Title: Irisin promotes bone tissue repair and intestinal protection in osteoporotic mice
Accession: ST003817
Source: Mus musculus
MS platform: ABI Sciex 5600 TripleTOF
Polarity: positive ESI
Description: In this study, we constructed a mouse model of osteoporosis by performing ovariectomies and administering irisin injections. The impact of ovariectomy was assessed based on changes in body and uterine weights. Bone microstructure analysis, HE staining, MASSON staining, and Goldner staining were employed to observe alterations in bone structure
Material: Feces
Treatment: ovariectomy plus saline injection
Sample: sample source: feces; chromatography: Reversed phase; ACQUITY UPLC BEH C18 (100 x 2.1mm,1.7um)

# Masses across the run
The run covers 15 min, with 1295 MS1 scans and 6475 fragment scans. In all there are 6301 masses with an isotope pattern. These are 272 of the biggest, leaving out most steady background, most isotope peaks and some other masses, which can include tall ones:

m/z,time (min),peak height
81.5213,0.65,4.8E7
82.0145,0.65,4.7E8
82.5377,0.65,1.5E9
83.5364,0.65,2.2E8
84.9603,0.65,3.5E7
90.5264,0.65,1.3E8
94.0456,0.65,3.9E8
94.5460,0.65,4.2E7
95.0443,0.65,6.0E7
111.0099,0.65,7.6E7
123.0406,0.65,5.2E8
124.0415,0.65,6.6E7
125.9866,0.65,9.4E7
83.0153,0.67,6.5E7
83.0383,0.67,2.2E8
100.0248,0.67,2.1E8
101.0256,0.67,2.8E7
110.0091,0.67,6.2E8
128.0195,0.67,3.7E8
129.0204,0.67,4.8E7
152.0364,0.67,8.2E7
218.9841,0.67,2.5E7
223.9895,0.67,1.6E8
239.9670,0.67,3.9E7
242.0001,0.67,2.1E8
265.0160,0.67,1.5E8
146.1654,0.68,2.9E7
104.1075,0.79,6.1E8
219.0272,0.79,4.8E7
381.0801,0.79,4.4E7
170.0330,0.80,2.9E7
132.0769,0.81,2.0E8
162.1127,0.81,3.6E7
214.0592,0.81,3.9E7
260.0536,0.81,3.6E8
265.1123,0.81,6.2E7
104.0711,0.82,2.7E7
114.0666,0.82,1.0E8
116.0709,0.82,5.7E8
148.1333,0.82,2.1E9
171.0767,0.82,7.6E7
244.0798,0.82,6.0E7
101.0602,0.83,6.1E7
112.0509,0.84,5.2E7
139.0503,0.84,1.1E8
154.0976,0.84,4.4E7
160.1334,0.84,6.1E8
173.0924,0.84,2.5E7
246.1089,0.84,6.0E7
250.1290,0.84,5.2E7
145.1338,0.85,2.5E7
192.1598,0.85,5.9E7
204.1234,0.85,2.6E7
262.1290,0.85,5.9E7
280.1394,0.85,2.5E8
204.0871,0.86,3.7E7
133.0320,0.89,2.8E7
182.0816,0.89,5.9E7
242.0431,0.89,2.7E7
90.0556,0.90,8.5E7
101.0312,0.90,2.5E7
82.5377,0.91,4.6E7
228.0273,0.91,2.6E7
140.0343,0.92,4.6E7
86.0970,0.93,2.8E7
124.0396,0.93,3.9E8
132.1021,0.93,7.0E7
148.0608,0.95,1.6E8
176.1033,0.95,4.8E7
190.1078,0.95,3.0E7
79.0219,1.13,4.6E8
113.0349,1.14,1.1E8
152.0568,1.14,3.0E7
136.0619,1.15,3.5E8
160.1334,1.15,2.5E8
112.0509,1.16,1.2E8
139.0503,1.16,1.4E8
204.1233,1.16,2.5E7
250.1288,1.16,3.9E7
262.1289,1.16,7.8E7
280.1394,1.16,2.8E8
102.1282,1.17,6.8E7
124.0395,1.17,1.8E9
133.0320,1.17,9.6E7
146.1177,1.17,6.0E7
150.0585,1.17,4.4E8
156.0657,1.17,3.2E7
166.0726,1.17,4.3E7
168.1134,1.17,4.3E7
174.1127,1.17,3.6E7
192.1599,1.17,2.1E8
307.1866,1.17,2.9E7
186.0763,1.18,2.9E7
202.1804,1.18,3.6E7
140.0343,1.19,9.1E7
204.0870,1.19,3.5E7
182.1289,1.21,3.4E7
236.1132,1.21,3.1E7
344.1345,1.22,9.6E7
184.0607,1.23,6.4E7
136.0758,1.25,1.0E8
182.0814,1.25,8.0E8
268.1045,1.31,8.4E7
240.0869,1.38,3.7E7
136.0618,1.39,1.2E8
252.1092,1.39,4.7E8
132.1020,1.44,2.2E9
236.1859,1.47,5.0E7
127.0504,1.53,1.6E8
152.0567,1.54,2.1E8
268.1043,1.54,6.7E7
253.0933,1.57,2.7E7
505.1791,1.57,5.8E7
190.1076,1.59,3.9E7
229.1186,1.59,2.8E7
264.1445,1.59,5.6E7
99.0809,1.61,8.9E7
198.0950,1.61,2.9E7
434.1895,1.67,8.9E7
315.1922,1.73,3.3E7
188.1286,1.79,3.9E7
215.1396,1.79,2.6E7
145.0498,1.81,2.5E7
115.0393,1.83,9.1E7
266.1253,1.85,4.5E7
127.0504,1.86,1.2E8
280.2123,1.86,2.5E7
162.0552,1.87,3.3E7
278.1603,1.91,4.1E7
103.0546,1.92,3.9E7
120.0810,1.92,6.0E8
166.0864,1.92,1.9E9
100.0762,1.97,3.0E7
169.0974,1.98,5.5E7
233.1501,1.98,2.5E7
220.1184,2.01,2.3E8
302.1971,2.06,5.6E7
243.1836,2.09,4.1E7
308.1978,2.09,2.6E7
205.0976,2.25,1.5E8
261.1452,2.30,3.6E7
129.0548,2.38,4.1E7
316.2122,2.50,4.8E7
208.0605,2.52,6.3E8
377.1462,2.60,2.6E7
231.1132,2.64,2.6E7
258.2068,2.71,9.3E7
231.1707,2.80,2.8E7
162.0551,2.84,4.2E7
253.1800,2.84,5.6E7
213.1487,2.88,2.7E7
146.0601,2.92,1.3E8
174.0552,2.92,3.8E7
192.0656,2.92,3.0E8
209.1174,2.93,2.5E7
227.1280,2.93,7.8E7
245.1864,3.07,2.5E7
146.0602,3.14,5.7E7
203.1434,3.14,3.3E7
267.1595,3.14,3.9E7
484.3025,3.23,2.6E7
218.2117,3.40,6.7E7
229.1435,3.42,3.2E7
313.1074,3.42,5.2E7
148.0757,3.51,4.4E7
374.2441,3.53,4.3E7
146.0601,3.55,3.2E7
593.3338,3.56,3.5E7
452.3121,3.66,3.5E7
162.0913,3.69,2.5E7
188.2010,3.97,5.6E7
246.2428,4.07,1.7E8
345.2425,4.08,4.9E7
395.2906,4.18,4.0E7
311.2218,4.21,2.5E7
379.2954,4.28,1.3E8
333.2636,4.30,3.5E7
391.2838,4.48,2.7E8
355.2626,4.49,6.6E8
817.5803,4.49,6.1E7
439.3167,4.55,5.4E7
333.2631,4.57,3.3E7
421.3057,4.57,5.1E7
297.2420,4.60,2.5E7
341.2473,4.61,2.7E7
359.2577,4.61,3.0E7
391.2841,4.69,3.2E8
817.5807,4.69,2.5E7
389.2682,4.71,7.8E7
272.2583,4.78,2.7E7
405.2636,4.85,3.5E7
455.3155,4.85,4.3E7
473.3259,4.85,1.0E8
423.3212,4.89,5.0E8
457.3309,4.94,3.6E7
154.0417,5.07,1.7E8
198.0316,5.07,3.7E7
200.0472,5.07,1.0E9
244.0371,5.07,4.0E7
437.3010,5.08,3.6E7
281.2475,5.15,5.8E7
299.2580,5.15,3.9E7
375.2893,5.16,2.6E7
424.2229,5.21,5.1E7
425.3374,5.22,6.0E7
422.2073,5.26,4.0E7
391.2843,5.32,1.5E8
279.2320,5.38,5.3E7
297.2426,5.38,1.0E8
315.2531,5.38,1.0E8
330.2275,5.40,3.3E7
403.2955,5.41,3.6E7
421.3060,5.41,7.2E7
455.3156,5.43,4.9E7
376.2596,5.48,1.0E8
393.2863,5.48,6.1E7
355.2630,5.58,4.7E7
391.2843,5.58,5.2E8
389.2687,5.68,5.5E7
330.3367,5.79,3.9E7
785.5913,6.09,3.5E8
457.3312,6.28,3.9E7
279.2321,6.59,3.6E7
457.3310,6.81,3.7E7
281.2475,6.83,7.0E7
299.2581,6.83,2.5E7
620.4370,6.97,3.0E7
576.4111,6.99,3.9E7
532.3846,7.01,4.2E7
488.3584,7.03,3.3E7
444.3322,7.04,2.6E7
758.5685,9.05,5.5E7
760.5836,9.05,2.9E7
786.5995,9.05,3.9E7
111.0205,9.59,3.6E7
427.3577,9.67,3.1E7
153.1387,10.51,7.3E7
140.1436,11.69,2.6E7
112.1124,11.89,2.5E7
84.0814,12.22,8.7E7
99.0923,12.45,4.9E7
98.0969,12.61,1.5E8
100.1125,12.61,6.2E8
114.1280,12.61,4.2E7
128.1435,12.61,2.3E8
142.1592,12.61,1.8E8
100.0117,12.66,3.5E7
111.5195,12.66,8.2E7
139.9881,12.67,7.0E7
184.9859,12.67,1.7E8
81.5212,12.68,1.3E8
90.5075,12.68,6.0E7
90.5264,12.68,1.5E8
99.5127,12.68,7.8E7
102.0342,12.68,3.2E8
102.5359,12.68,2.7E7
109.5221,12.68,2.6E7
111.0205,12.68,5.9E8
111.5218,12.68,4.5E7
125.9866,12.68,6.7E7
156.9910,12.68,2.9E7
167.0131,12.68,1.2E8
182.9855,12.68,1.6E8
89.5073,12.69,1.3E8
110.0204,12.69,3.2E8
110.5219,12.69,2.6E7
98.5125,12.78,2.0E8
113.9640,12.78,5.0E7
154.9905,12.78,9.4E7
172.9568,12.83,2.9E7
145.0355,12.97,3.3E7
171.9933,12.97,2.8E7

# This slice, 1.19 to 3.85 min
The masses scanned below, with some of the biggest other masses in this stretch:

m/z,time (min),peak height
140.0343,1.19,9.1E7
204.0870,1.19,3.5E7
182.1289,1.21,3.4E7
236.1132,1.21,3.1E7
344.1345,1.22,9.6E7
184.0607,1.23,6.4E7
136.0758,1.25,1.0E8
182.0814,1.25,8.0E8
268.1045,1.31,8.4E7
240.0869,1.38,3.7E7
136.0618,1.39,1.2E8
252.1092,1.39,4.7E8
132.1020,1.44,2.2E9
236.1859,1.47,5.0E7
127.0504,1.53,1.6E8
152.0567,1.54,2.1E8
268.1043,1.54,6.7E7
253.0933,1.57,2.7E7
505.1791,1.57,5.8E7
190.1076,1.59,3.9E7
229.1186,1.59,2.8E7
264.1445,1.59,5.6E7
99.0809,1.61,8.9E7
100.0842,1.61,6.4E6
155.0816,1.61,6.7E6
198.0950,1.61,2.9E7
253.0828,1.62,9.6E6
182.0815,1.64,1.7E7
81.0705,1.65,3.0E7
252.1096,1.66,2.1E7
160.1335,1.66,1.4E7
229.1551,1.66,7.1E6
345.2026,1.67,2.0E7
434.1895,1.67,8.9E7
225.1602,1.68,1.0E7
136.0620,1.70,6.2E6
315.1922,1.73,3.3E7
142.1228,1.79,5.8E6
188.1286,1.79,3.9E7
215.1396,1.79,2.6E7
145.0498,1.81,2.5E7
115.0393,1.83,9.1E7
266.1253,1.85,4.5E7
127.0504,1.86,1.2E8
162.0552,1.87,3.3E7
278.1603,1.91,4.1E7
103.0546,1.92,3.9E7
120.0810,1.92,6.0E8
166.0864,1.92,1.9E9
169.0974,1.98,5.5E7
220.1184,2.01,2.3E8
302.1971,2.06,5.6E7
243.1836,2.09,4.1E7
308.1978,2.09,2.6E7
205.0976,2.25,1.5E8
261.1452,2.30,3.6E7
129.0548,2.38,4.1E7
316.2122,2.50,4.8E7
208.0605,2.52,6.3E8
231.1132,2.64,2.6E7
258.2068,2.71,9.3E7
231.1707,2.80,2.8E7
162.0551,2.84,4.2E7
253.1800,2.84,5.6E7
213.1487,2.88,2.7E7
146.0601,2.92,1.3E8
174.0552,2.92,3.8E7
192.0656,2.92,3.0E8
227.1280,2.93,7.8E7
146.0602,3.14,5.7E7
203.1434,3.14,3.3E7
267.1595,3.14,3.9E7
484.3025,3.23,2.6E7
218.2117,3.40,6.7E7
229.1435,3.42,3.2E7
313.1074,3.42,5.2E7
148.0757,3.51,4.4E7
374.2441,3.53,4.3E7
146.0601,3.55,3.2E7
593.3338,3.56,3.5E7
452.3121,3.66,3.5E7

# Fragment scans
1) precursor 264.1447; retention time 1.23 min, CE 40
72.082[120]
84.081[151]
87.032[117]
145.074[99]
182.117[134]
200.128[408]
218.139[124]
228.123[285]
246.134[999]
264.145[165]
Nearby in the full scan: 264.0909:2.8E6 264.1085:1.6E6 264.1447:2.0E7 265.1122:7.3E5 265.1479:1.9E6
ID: Likely formula C11H21NO6 ([M+H]+, ion C11H22NO6+). Estimated probability 0.94. Likely class: Carboxylic acids and derivatives.
Ranked candidates for C11H21NO6 [M+H]+: 0.42 CC(C)CC(NCC(=O)C(O)C(O)CO)C(=O)O | 0.06 CC(C)CC(NCC1(O)OCC(O)C1O)C(=O)O (in silico) | 0.04 CCC(C)C(NCC(=O)C(O)C(O)CO)C(=O)O | 0.48 something else
Annotated peaks: 72.082: C4H10N+ | 84.081: C5H10N+ | 218.139: C10H20NO4+ | 228.123: C11H18NO4+ | 246.134: C11H20NO5+ | 264.145: C11H22NO6+ precursor

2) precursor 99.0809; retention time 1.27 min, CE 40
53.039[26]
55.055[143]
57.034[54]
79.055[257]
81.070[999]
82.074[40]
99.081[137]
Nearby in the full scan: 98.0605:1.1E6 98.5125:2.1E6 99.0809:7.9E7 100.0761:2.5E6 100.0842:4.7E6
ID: Likely formula C6H10O ([M+H]+, ion C6H11O+). Estimated probability 0.79.
Ranked candidates for C6H10O [M+H]+: 0.18 Cyclohexanone, O=C1CCCCC1 | 0.08 3-methylcyclopentanone, CC1CCC(=O)C1 | 0.07 4-hexen-3-one, CC=CC(=O)CC | 0.67 something else
Annotated peaks: 55.055: C4H7+ | 57.034: C3H5O+ | 81.070: C6H9+ | 99.081: C6H11O+ precursor

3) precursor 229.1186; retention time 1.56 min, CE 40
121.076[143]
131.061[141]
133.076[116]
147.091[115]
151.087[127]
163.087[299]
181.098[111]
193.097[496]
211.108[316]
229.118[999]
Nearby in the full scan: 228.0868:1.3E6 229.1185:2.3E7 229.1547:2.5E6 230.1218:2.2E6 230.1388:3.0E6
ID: Ion formula C10H17N2O4+; adduct and structure open. Estimated probability 0.97. Likely class: Diazines.
Annotated peaks: 121.076: C7H9N2+ | 131.061: C8H7N2+ | 133.076: C8H9N2+ | 147.091: C9H11N2+ | 151.087: C8H11N2O+ | 163.087: C9H11N2O+ | 181.098: C9H13N2O2+ | 193.097: C10H13N2O2+ | 211.108: C10H15N2O3+ | 229.118: C10H17N2O4+ precursor

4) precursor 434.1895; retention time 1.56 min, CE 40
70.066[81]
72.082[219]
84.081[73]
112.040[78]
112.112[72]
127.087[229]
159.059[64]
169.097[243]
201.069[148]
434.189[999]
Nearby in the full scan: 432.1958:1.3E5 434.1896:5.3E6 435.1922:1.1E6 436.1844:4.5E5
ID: Likely formula C17H31N5O4S2 ([M+H]+, ion C17H32N5O4S2+). Estimated probability 0.85. Likely class: Carboxylic acids and derivatives.
Annotated peaks: 70.066: C4H8N+ | 72.082: C4H10N+ | 84.081: C5H10N+ | 112.040: C5H6NO2+ | 112.112: C7H14N+ | 127.087: C6H11N2O+ | 159.059: C6H11N2OS+ | 201.069: C8H13N2O2S+ | 434.189: C17H32N5O4S2+ precursor

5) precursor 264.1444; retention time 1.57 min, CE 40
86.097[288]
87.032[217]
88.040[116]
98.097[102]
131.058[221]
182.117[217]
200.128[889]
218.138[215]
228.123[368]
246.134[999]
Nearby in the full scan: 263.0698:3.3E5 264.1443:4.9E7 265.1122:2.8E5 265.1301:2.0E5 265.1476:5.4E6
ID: Likely formula C11H21NO6 ([M+H]+, ion C11H22NO6+). Estimated probability 0.98. Likely class: Carboxylic acids and derivatives.
Ranked candidates for C11H21NO6 [M+H]+: 0.42 CC(C)CC(NCC(=O)C(O)C(O)CO)C(=O)O | 0.06 CC(C)CC(NCC1(O)OCC(O)C1O)C(=O)O (in silico) | 0.04 CCC(C)C(NCC(=O)C(O)C(O)CO)C(=O)O | 0.48 something else
Annotated peaks: 86.097: C5H12N+ | 88.040: C3H6NO2+ | 98.097: C6H12N+ | 228.123: C11H18NO4+ | 246.134: C11H20NO5+

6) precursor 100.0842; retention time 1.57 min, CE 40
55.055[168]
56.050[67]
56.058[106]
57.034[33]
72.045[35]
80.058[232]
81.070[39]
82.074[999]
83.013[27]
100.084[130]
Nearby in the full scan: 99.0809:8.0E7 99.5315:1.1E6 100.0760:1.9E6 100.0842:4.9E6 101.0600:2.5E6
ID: Ion formula C6H11O+; adduct and structure open. What was isolated is the M+1 isotope of that ion. The spectrum may be mixed.

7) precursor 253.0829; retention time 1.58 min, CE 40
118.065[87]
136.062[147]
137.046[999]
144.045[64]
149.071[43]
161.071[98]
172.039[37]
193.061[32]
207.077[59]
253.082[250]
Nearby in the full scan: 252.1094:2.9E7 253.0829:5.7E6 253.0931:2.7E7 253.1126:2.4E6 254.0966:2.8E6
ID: Ion formula C11H13N2O5+; adduct and structure open. This scan alone may not settle the call. The spectrum may be mixed.

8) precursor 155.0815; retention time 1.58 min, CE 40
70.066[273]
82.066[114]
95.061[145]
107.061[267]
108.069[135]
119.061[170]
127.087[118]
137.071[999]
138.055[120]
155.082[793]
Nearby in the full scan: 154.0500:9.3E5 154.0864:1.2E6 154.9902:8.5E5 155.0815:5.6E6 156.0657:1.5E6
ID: Likely formula C7H10N2O2 ([M+H]+, ion C7H11N2O2+). Estimated probability 0.91.
Ranked candidates for C7H10N2O2 [M+H]+: 0.30 3-pyrazin-2-ylpropane-1,2-diol, OCC(O)Cc1cnccn1 | 0.03 3-pyrazin-2-ylpropane-1,1-diol, OC(O)CCc1cnccn1 | 0.03 1-(3-methylpyrazin-2-yl)ethane-1,2-diol, Cc1nccnc1C(O)CO (in silico) | 0.03 OCCc1nccnc1CO (in silico) | 0.61 something else
Annotated peaks: 70.066: C4H8N+ | 82.066: C5H8N+ | 95.061: C5H7N2+ | 107.061: C6H7N2+ | 108.069: C6H8N2+• | 119.061: C7H7N2+ | 127.087: C6H11N2O+ | 137.071: C7H9N2O+ | 138.055: C7H8NO2+ | 155.082: C7H11N2O2+ precursor

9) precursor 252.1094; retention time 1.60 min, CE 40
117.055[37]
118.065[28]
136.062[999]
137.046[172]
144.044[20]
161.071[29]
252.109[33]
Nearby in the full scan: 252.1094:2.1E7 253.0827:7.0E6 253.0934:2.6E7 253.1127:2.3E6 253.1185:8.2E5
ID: Likely Deoxyadenosine, Nc1ncnc2c1ncn2C1CC(O)C(CO)O1 (C10H13N5O3, [M+H]+). Estimated probability 0.70. Likely class: Purine nucleosides.
Ranked candidates for C10H13N5O3 [M+H]+: 0.70 Deoxyadenosine, Nc1ncnc2c1ncn2C1CC(O)C(CO)O1 | 0.30 something else
Annotated peaks: 136.062: C5H6N5+ protonated adenine | 137.046: C5H5N4O+ | 252.109: C10H14N5O3+ precursor

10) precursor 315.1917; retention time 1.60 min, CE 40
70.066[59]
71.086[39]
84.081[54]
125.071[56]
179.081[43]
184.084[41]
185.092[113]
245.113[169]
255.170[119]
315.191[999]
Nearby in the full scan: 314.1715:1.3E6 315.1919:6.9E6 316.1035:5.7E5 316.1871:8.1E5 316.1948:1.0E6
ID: Fragments with one fitting formula: 84.081 C5H10N+, 71.086 C5H11+, 70.066 C4H8N+.

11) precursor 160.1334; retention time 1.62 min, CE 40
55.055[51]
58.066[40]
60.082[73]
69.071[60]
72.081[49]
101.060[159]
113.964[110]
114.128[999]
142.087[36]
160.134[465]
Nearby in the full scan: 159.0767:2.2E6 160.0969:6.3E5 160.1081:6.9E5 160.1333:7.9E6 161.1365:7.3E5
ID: Ion formula C8H18NO2+; adduct and structure open. Estimated probability 1.00. Likely class: Carboxylic acids and derivatives.
Annotated peaks: 55.055: C4H7+ | 58.066: C3H8N+ | 60.082: C3H10N+ | 69.071: C5H9+ | 72.081: C4H10N+ | 101.060: C5H9O2+ | 114.128: C7H16N+ | 160.134: C8H18NO2+ precursor

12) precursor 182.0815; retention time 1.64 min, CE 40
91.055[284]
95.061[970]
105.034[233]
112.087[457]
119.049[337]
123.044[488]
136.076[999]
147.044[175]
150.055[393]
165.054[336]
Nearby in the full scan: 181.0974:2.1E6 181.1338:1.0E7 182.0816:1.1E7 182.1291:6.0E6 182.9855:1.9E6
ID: Ion formula C9H12NO3+; adduct and structure open. Estimated probability 0.98.
Annotated peaks: 91.055: C7H7+ | 105.034: C7H5O+ | 119.049: C8H7O+ | 123.044: C7H7O2+ | 136.076: C8H10NO+ | 147.044: C9H7O2+ | 150.055: C8H8NO2+ | 165.054: C9H9O3+

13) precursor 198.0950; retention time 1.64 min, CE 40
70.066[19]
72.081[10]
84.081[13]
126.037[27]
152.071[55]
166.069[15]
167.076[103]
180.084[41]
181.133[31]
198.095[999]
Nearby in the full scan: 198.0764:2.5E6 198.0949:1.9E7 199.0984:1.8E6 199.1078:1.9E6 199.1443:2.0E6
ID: Losses from the precursor: H2O to 180.084, CH4O to 166.069. Fragments with one fitting formula: 84.081 C5H10N+, 72.081 C4H10N+, 70.066 C4H8N+.

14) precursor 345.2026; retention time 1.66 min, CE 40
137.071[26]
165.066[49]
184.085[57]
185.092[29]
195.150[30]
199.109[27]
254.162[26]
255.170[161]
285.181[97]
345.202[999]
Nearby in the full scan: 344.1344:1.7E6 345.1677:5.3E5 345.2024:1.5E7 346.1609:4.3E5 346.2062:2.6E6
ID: Candidate ion formulas, none certain: C16H29N2O6+, score 0.56. Top candidate: [M+H]+ of C16H28N2O6. Assuming C16H29N2O6+: assigned product ions: 285.181 C14H25N2O4+, 255.170 C13H23N2O3+, 199.109 C9H15N2O3+, 195.150 C11H19N2O+, 185.092 C8H13N2O3+, 165.066 C8H9N2O2+, 137.071 C7H9N2O+.

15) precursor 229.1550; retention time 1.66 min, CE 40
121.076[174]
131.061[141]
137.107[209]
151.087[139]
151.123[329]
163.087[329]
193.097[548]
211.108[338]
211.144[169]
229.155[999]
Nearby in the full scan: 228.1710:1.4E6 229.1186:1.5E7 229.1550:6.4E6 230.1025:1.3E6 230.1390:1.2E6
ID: Ion formula C11H21N2O3+; adduct and structure open. This scan alone may not settle the call. Estimated probability 0.92. The spectrum may be mixed.
Annotated peaks: 121.076: C7H9N2+ | 131.061: C8H7N2+ | 137.107: C8H13N2+ | 151.087: C8H11N2O+ | 151.123: C9H15N2+ | 163.087: C9H11N2O+ | 229.155: C11H21N2O3+ precursor

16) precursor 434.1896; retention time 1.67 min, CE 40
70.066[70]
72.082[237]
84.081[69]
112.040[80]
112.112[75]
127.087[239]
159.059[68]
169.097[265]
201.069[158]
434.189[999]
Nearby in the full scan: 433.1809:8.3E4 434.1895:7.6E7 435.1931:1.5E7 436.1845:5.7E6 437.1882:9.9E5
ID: Likely formula C17H31N5O4S2 ([M+H]+, ion C17H32N5O4S2+). Estimated probability 0.86. Likely class: Carboxylic acids and derivatives.
Annotated peaks: 70.066: C4H8N+ | 72.082: C4H10N+ | 84.081: C5H10N+ | 112.040: C5H6NO2+ | 112.112: C7H14N+ | 127.087: C6H11N2O+ | 159.059: C6H11N2OS+ | 169.097: C8H13N2O2+ | 201.069: C8H13N2O2S+ | 434.189: C17H32N5O4S2+ precursor

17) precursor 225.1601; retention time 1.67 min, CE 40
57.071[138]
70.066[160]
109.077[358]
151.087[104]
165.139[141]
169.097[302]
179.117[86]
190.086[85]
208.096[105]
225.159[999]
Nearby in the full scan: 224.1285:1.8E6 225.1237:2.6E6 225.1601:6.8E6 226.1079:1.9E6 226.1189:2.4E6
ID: Candidate ion formulas, none certain: C12H21N2O2+, score 0.61. Assuming C12H21N2O2+: assigned product ions: 169.097 C8H13N2O2+, 165.139 C10H17N2+, 151.087 C8H11N2O+, 109.077 C6H9N2+, 70.066 C4H8N+, 57.071 C4H9+. Losses from the precursor: C4H8 to 169.097, C2H4O2 to 165.139.

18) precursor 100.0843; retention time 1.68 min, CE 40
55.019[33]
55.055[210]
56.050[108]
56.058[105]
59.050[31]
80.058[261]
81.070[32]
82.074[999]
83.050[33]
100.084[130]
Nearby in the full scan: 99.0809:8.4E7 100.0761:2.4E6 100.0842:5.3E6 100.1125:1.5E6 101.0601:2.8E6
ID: Ion formula C6H11O+; adduct and structure open. What was isolated is the M+1 isotope of that ion. The spectrum may be mixed.

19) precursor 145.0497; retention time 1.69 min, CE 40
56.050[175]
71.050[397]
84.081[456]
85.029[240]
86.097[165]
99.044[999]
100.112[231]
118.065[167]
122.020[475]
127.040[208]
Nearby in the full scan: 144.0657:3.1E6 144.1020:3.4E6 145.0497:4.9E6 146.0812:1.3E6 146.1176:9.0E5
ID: Losses from the precursor: H2O to 127.040, CH2O2 to 99.044, C2H4O2 to 85.029, C2H2O3 to 71.050. Fragments with one fitting formula: 127.040 C6H7O3+, 99.044 C5H7O2+, 85.029 C4H5O2+, 71.050 C4H7O+.

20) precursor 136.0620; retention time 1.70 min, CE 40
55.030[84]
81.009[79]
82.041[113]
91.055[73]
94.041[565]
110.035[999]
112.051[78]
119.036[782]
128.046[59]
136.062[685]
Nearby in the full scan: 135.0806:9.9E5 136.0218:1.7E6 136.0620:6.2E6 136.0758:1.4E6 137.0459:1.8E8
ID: Ion formula C5H6N5+; adduct and structure open. Estimated probability 0.98. Likely class: Imidazopyrimidines. This scan alone may not settle the call.
Annotated peaks: 55.030: C2H3N2+ | 82.041: C3H4N3+ | 94.041: C4H4N3+ | 119.036: C5H3N4+ | 136.062: C5H6N5+ precursor

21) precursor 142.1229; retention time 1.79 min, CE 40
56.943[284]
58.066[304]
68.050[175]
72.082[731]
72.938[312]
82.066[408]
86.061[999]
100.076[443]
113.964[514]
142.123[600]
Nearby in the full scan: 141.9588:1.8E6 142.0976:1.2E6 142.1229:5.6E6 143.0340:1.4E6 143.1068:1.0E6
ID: Ion formula C8H16NO+; adduct and structure open. Possibly formed in the source. Estimated probability 0.98.
Annotated peaks: 58.066: C3H8N+ | 68.050: C4H6N+ | 72.082: C4H10N+ | 82.066: C5H8N+ | 86.061: C4H8NO+ | 100.076: C5H10NO+ | 142.123: C8H16NO+ precursor

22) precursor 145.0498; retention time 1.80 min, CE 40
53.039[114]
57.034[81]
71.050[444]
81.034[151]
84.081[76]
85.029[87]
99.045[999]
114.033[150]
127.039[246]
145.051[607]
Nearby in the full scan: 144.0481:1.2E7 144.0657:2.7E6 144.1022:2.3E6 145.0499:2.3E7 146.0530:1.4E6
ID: Ion formula C6H9O4+; adduct and structure open. Estimated probability 1.00.
Annotated peaks: 53.039: C4H5+ | 57.034: C3H5O+ | 71.050: C4H7O+ | 81.034: C5H5O+ | 85.029: C4H5O2+ | 99.045: C5H7O2+ | 127.039: C6H7O3+ | 145.051: C6H9O4+ precursor

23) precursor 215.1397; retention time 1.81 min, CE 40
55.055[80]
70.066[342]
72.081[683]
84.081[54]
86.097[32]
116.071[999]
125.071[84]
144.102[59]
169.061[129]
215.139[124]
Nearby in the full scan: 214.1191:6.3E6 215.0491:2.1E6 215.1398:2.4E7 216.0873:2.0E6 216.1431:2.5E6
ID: Neutral formula C10H18N2O3 ([M+H]+); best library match Valylproline, SMILES CC(C)C(N)C(=O)N1CCCC1C(=O)O. Belongs to Organic acids and derivatives > Carboxylic acids and derivatives.
Annotated peaks: 55.055: C4H7+ | 70.066: C4H8N+ pyrrolinium (proline/pyrrolidine immonium) | 72.081: C4H10N+ valine immonium | 84.081: C5H10N+ | 86.097: C5H12N+ | 116.071: C5H10NO2+ from *N1CCCC1C(=O)O | 125.071: C6H9N2O+ | 215.139: C10H19N2O3+ precursor

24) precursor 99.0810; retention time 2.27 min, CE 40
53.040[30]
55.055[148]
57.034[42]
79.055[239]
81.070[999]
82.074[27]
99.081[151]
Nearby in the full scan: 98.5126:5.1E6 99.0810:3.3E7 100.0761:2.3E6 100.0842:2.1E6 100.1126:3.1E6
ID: Likely formula C6H10O ([M+H]+, ion C6H11O+). Estimated probability 0.79.
Ranked candidates for C6H10O [M+H]+: 0.18 Cyclohexanone, O=C1CCCCC1 | 0.08 3-methylcyclopentanone, CC1CCC(=O)C1 | 0.07 4-hexen-3-one, CC=CC(=O)CC | 0.67 something else
Annotated peaks: 55.055: C4H7+ | 57.034: C3H5O+ | 81.070: C6H9+ | 99.081: C6H11O+ precursor

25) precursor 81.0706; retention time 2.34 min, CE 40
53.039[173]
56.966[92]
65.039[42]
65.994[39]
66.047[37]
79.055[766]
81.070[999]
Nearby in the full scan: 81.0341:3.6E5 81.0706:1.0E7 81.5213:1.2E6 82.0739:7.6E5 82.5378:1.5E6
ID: Losses from the precursor: C2H4 to 53.039. Fragments with one fitting formula: 79.055 C6H7+, 65.039 C5H5+, 53.039 C4H5+.

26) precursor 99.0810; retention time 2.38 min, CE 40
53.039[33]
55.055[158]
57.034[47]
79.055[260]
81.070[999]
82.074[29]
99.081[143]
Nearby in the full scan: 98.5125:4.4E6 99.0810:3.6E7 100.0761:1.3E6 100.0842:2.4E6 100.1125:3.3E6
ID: Likely formula C6H10O ([M+H]+, ion C6H11O+). Estimated probability 0.79.
Ranked candidates for C6H10O [M+H]+: 0.18 Cyclohexanone, O=C1CCCCC1 | 0.08 3-methylcyclopentanone, CC1CCC(=O)C1 | 0.07 4-hexen-3-one, CC=CC(=O)CC | 0.67 something else
Annotated peaks: 55.055: C4H7+ | 57.034: C3H5O+ | 81.070: C6H9+ | 99.081: C6H11O+ precursor

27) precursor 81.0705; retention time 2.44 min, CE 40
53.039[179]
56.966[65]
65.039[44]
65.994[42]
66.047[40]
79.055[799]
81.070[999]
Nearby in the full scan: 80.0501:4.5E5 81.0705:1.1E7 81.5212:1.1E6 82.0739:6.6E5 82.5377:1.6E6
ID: Losses from the precursor: C2H4 to 53.039. Fragments with one fitting formula: 79.055 C6H7+, 65.039 C5H5+, 53.039 C4H5+.

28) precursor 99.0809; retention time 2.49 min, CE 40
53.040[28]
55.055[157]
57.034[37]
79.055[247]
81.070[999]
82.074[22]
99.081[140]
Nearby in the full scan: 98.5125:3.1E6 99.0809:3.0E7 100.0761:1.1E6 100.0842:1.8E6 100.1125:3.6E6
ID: Likely formula C6H10O ([M+H]+, ion C6H11O+). Estimated probability 0.79.
Ranked candidates for C6H10O [M+H]+: 0.18 Cyclohexanone, O=C1CCCCC1 | 0.08 3-methylcyclopentanone, CC1CCC(=O)C1 | 0.07 4-hexen-3-one, CC=CC(=O)CC | 0.67 something else
Annotated peaks: 55.055: C4H7+ | 81.070: C6H9+ | 99.081: C6H11O+ precursor

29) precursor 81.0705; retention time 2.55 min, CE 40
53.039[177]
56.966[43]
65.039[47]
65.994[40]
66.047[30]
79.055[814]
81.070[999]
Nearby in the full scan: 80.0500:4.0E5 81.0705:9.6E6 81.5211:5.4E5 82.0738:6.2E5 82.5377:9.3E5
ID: Ion formula C6H9+; adduct and structure open.

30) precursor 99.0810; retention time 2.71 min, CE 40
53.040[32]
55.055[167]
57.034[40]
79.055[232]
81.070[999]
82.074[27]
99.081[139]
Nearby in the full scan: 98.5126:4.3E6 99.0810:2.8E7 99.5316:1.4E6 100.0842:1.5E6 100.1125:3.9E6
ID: Likely formula C6H10O ([M+H]+, ion C6H11O+). Estimated probability 0.79.
Ranked candidates for C6H10O [M+H]+: 0.18 Cyclohexanone, O=C1CCCCC1 | 0.08 3-methylcyclopentanone, CC1CCC(=O)C1 | 0.07 4-hexen-3-one, CC=CC(=O)CC | 0.67 something else
Annotated peaks: 55.055: C4H7+ | 57.034: C3H5O+ | 81.070: C6H9+ | 99.081: C6H11O+ precursor

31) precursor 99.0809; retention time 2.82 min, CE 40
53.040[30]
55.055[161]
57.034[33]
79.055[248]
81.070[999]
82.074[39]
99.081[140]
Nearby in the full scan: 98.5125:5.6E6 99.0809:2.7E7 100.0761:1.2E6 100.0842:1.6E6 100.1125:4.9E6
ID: Likely formula C6H10O ([M+H]+, ion C6H11O+). Estimated probability 0.79.
Ranked candidates for C6H10O [M+H]+: 0.18 Cyclohexanone, O=C1CCCCC1 | 0.08 3-methylcyclopentanone, CC1CCC(=O)C1 | 0.07 4-hexen-3-one, CC=CC(=O)CC | 0.67 something else
Annotated peaks: 55.055: C4H7+ | 81.070: C6H9+ | 99.081: C6H11O+ precursor

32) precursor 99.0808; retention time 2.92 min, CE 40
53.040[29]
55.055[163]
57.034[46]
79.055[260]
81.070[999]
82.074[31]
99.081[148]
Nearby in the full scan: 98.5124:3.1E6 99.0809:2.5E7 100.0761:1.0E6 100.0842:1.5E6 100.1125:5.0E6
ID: Ion formula C6H11O+; adduct and structure open. Estimated probability 1.00.
Annotated peaks: 55.055: C4H7+ | 57.034: C3H5O+ | 81.070: C6H9+ | 99.081: C6H11O+ precursor

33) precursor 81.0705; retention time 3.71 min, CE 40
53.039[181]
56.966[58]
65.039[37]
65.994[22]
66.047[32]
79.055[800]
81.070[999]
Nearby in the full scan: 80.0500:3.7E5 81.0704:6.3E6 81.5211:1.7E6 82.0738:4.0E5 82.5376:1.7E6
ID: Ion formula C6H9+; adduct and structure open.

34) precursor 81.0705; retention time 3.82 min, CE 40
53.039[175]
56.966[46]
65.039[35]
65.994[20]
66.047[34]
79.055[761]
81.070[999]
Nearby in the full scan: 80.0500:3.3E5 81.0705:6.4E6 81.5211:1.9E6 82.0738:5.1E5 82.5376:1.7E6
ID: Ion formula C6H9+; adduct and structure open.

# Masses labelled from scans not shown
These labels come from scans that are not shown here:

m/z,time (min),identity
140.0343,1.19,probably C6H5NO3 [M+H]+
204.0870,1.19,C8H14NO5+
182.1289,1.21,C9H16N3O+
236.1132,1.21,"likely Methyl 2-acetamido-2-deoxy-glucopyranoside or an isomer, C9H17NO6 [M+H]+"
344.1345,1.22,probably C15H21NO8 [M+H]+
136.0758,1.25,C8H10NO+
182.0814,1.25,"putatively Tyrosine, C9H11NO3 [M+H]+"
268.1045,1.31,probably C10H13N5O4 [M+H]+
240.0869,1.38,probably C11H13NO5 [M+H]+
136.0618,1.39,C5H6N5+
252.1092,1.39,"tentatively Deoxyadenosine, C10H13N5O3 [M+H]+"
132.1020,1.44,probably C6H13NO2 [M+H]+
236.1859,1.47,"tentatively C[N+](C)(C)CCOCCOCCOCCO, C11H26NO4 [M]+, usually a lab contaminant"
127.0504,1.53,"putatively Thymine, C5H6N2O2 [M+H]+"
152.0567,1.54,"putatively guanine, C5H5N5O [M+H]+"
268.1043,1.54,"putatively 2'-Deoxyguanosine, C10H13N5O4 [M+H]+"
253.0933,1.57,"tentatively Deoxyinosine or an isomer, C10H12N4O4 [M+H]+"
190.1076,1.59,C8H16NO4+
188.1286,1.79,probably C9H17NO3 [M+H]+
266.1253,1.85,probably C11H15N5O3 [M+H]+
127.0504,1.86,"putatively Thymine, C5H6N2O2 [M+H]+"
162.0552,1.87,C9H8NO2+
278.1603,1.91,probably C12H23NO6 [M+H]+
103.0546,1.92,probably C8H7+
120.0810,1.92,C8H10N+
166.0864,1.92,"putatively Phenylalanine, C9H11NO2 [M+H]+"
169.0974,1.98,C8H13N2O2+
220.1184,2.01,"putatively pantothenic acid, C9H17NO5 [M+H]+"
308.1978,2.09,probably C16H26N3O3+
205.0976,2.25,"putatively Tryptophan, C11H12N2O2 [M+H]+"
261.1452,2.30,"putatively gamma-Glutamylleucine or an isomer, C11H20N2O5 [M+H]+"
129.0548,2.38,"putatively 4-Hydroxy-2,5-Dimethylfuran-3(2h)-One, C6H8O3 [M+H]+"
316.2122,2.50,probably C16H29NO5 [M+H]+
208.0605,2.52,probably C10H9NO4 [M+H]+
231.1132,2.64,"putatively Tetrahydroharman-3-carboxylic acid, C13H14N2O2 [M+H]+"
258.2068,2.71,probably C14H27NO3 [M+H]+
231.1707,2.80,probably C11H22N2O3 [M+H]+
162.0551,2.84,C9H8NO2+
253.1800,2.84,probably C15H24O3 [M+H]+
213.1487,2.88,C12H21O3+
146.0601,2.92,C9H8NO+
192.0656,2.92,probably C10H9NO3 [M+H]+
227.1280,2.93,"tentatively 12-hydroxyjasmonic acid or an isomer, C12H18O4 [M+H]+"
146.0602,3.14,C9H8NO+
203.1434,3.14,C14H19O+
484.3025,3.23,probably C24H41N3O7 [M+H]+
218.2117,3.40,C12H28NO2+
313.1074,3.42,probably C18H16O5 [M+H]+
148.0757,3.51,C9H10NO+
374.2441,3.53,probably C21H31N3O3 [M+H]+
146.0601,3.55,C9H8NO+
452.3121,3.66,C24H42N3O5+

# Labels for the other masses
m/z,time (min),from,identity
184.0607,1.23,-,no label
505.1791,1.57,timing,probably [2M+H]+ of the molecule that gives 253.0933 (tentatively Deoxyinosine or an isomer)
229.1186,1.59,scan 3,C10H17N2O4+
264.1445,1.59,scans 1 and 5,probably C11H21NO6 [M+H]+
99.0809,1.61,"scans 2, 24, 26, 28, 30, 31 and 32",probably C6H10O [M+H]+
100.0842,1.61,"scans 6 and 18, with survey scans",probably an isotope peak of 99.0809
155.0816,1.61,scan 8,probably C7H10N2O2 [M+H]+
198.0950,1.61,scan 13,no label
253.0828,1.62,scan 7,probably C11H13N2O5+ (the spectrum may be mixed)
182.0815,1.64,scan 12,C9H12NO3+
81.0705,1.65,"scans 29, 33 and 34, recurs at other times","probably C6H9+ (perhaps background, or a peak's tail)"
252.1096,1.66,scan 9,"likely Deoxyadenosine, C10H13N5O3 [M+H]+"
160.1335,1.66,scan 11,C8H18NO2+
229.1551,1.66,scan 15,probably C11H21N2O3+ (the spectrum may be mixed)
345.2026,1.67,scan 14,no label
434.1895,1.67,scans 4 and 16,probably C17H31N5O4S2 [M+H]+
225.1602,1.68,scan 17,no label
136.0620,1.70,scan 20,probably C5H6N5+
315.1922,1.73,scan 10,no label
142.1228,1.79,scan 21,probably C8H16NO+
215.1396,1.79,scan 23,"putatively Valylproline, C10H18N2O3 [M+H]+"
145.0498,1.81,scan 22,C6H9O4+
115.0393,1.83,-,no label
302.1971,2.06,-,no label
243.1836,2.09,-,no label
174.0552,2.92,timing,probably [M+H-H2O]+ of the molecule that gives 192.0656 (C10H9NO3)
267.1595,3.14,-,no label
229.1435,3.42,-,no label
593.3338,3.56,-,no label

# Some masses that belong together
- At 1.57 min, 2 masses probably come from one molecule, tentatively Deoxyinosine or an isomer (C10H12N4O4): 253.0933 [M+H]+ and 505.1791 [2M+H]+.
- At 2.92 min, 2 masses probably come from one molecule, C10H9NO3: 192.0656 [M+H]+ and 174.0552 [M+H-H2O]+.